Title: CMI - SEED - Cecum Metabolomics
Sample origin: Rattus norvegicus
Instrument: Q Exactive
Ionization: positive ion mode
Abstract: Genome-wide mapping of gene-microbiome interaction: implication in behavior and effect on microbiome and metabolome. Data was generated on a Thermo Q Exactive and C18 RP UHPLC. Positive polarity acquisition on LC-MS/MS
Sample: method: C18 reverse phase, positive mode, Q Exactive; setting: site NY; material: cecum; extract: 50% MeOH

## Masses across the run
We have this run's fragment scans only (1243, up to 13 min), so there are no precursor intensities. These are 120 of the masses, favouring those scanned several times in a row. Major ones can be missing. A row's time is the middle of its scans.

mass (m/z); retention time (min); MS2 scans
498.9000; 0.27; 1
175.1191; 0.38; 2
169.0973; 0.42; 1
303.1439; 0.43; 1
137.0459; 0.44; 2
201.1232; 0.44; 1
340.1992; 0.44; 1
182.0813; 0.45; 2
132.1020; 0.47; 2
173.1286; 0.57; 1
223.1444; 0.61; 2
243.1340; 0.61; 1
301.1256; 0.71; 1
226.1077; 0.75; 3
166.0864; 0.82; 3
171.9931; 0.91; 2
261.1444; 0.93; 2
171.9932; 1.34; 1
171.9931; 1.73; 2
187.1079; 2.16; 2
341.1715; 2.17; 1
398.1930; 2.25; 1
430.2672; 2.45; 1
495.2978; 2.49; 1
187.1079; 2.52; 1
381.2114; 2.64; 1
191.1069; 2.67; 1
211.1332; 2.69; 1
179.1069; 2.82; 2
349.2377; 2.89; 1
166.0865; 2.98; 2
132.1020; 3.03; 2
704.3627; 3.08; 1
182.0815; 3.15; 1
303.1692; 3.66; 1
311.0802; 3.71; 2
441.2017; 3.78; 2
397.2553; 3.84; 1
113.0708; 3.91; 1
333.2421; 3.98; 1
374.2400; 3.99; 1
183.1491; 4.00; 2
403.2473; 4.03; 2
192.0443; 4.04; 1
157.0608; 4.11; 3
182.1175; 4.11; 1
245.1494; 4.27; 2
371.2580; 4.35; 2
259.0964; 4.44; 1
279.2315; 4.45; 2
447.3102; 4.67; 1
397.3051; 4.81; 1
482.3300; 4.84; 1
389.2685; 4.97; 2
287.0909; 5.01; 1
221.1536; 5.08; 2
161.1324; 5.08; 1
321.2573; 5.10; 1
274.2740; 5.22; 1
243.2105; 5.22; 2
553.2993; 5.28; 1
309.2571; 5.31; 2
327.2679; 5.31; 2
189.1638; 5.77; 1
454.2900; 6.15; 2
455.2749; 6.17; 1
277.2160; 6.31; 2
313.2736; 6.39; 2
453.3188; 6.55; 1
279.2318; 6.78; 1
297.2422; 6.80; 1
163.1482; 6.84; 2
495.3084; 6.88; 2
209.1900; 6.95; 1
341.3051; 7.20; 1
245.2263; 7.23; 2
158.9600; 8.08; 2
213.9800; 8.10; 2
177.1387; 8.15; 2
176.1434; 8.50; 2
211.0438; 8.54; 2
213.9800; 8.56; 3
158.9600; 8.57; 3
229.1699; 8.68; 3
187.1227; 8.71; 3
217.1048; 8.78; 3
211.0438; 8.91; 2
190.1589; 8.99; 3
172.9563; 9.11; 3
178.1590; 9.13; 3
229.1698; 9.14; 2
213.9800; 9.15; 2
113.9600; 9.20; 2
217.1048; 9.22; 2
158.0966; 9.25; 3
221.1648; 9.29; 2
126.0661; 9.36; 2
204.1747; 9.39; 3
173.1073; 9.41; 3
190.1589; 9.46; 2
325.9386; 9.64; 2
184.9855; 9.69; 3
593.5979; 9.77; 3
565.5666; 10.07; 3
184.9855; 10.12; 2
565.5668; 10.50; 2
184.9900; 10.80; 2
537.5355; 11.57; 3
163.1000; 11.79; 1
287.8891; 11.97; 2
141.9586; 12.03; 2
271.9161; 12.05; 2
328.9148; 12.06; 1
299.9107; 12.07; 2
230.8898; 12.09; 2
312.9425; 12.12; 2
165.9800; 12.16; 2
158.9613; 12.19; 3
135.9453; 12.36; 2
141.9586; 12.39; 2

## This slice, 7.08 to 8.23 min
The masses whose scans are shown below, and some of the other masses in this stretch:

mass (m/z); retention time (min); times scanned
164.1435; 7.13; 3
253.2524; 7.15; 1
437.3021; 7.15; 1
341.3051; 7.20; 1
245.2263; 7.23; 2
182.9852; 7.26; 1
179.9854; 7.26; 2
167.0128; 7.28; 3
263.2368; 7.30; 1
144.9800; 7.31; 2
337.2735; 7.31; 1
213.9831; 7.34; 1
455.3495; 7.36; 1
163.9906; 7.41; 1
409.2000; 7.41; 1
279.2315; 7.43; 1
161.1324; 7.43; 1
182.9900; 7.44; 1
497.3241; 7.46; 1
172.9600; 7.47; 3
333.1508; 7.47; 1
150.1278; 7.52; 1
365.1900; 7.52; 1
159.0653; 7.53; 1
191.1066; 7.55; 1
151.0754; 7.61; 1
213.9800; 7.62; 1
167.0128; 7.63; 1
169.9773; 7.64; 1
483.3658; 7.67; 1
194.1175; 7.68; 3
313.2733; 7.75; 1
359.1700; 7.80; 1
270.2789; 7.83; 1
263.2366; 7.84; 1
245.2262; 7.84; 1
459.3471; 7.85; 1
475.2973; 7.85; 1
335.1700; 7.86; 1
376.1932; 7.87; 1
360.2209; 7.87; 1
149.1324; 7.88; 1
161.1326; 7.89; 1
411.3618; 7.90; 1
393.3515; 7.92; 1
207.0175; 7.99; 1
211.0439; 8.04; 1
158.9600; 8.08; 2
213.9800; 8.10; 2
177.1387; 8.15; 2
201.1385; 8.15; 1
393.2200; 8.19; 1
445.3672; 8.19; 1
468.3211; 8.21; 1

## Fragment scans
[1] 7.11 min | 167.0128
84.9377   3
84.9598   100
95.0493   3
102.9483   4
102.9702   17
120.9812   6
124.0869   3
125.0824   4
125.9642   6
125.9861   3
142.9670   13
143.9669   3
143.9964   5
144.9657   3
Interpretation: Likely inorganic or metal-containing ion. (p = 0.80)

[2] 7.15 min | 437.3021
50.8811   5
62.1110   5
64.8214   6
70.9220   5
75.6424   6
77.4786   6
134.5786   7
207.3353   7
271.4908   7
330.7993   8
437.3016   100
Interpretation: Composition C27H42NaO3+; not identified further. This ion alone may not settle the call.

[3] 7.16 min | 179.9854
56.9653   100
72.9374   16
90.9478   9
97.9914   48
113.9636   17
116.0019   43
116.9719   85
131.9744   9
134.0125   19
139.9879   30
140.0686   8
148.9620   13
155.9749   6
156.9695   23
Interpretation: Likely inorganic or metal-containing ion. (p = 0.80)

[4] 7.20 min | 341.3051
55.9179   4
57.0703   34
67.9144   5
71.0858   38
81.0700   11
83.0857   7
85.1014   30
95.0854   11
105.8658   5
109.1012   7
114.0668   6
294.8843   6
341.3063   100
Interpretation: Composition C21H41O3+; not identified further. (p = 1.00). Likely class: Glycerolipids.
Assigned peaks: 57.0703 C4H9+; 71.0858 C5H11+; 81.0700 C6H9+; 83.0857 C6H11+; 85.1014 C6H13+; 95.0854 C7H11+; 109.1012 C8H13+; 341.3063 precursor

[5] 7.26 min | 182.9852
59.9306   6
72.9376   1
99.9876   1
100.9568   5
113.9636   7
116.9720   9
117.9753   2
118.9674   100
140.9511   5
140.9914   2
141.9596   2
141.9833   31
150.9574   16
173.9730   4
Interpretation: Likely inorganic or metal-containing ion. (p = 0.80)

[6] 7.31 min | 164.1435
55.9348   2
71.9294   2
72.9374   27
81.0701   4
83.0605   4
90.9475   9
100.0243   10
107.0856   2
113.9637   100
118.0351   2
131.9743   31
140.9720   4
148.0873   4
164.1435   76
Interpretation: Likely inorganic or metal-containing ion. (p = 0.80)

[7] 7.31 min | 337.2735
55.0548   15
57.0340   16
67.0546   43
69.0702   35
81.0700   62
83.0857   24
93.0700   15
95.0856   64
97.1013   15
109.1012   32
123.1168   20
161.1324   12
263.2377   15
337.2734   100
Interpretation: Composition C21H37O3+; not identified further. (p = 1.00).
Assigned peaks: 55.0548 C4H7+; 57.0340 C3H5O+; 67.0546 C5H7+; 69.0702 C5H9+; 81.0700 C6H9+; 83.0857 C6H11+; 93.0700 C7H9+; 95.0856 C7H11+; 97.1013 C7H13+; 109.1012 C8H13+; 123.1168 C9H15+; 161.1324 C12H17+; 263.2377 C18H31O+ loss of C3H6O2; 337.2734 precursor

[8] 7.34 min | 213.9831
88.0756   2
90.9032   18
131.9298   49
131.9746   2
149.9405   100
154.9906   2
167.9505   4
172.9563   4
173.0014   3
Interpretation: Likely inorganic or metal-containing ion. (p = 0.80)

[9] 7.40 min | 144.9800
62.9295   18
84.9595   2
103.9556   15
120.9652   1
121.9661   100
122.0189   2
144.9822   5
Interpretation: Likely inorganic or metal-containing ion. (p = 0.80)

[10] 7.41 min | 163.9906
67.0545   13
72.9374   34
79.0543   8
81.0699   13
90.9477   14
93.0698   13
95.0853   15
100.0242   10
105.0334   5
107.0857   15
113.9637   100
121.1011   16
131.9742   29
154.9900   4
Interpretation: Likely inorganic or metal-containing ion. (p = 0.80)

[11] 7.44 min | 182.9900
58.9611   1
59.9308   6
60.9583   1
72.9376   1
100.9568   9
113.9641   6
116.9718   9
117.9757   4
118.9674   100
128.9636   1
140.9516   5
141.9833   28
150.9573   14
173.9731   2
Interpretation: Likely inorganic or metal-containing ion. (p = 0.80)

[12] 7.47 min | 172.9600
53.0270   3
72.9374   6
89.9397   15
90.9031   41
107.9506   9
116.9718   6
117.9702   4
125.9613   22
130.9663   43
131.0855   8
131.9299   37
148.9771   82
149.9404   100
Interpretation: Likely inorganic or metal-containing ion. (p = 0.80)

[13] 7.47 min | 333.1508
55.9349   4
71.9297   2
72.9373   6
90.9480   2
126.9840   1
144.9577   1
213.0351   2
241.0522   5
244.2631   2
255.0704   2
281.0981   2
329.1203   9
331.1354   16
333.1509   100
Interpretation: Likely iron adduct ion: FeC18H29O2+. (p = 0.58)

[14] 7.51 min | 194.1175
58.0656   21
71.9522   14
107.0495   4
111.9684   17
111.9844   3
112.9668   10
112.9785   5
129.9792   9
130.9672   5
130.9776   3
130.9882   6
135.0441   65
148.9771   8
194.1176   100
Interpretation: Likely formula C11H16NO2 ([M]+, ion C11H16NO2+). (p = 0.75).
Assigned peaks: 58.0656 C3H8N+; 107.0495 C7H7O+ loss of C4H9NO; 135.0441 C8H7O2+ loss of C3H9N; 194.1176 precursor
Structure candidates for C11H16NO2 [M]+, most likely first: (4-carboxyphenyl)methyl-trimethylazanium, C[N+](C)(C)Cc1ccc(C(=O)O)cc1 (0.53); other (0.47)

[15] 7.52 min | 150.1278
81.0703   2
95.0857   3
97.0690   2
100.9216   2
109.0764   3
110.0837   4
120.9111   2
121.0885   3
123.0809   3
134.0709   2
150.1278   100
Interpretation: Best ion formula, uncertain: C10H16N+.

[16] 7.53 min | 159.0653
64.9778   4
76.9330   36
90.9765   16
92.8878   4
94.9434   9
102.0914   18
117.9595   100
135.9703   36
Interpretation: Likely inorganic or metal-containing ion. (p = 0.80)

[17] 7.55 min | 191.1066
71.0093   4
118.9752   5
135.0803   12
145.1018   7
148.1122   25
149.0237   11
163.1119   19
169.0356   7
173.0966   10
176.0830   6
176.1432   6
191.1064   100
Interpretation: Likely formula C12H14O2 ([M+H]+, ion C12H15O2+).

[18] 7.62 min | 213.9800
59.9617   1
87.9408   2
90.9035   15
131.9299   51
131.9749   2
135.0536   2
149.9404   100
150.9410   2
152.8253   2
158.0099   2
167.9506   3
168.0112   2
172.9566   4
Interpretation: Likely inorganic or metal-containing ion. (p = 0.80)

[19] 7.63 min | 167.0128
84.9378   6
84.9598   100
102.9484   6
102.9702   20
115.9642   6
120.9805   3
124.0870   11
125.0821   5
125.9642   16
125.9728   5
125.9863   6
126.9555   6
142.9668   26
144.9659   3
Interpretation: Likely inorganic or metal-containing ion. (p = 0.80)

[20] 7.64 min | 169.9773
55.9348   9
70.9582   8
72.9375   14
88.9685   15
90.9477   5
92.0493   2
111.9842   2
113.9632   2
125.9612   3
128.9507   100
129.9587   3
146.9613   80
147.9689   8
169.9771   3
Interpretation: Likely inorganic or metal-containing ion. (p = 0.80)

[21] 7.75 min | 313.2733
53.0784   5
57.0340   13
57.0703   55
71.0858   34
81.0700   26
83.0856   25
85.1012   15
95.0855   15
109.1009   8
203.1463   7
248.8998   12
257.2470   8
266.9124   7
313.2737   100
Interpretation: Likely the lipid MG 16:0 (C19H38O4, [M+H-H2O]+). (p = 0.81).
Assigned peaks: 57.0340 C3H5O+; 57.0703 C4H9+; 71.0858 C5H11+; 81.0700 C6H9+; 83.0856 C6H11+; 85.1012 C6H13+; 95.0855 C7H11+; 109.1009 C8H13+; 257.2470 C16H33O2+ loss of C3H4O; 313.2737 precursor

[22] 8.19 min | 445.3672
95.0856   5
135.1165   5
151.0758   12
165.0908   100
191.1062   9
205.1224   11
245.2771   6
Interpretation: Composition C29H49O3+; not identified further. (p = 0.99). Likely class: Prenol lipids.
Assigned peaks: 95.0856 C7H11+; 135.1165 C10H15+; 151.0758 C9H11O2+; 165.0908 C10H13O2+; 191.1062 C12H15O2+; 205.1224 C13H17O2+

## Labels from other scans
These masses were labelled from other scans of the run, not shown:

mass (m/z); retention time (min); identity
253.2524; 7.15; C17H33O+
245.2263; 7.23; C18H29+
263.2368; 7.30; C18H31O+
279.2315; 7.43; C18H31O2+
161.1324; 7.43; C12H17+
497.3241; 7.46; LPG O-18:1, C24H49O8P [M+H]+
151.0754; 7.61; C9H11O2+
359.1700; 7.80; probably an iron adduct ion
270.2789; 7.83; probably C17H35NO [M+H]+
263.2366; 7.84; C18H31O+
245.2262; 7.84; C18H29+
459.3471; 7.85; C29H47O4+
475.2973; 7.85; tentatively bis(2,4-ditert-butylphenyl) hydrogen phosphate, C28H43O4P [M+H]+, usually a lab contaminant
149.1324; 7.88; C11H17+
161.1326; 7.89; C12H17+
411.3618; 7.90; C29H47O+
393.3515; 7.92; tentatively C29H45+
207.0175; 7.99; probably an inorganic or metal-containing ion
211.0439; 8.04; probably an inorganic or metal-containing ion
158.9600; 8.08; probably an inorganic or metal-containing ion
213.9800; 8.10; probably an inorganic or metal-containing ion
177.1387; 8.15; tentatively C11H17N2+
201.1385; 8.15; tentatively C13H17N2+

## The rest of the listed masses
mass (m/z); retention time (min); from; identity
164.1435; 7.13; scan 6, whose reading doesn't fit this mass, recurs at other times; unlabelled (perhaps background, or a peak's tail)
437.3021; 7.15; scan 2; probably C27H42NaO3+
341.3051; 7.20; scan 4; C21H41O3+
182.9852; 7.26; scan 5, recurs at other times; probably an inorganic or metal-containing ion (perhaps background, or a peak's tail)
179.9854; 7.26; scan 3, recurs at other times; probably an inorganic or metal-containing ion (perhaps background, or a peak's tail)
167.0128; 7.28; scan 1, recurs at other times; probably an inorganic or metal-containing ion (perhaps background, or a peak's tail)
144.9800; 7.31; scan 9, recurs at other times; probably an inorganic or metal-containing ion (perhaps background, or a peak's tail)
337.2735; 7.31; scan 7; C21H37O3+
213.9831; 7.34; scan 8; probably an inorganic or metal-containing ion
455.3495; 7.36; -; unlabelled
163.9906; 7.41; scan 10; probably an inorganic or metal-containing ion
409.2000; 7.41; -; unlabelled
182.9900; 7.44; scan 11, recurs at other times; probably an inorganic or metal-containing ion (perhaps background, or a peak's tail)
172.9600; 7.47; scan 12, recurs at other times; probably an inorganic or metal-containing ion (perhaps background, or a peak's tail)
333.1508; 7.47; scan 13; probably an iron adduct ion
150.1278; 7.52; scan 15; tentatively C10H16N+
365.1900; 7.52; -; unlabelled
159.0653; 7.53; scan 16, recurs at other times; probably an inorganic or metal-containing ion (perhaps background, or a peak's tail)
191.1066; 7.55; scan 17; probably C12H14O2 [M+H]+
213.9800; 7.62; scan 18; probably an inorganic or metal-containing ion
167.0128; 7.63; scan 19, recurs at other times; probably an inorganic or metal-containing ion (perhaps background, or a peak's tail)
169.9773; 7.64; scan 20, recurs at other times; probably an inorganic or metal-containing ion (perhaps background, or a peak's tail)
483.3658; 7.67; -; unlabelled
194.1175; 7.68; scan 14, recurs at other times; probably C11H16NO2 [M]+ (perhaps background, or a peak's tail)
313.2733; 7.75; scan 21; likely MG 16:0, C19H38O4 [M+H-H2O]+
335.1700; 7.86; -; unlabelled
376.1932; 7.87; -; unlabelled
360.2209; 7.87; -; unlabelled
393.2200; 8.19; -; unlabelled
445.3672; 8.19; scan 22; C29H49O3+
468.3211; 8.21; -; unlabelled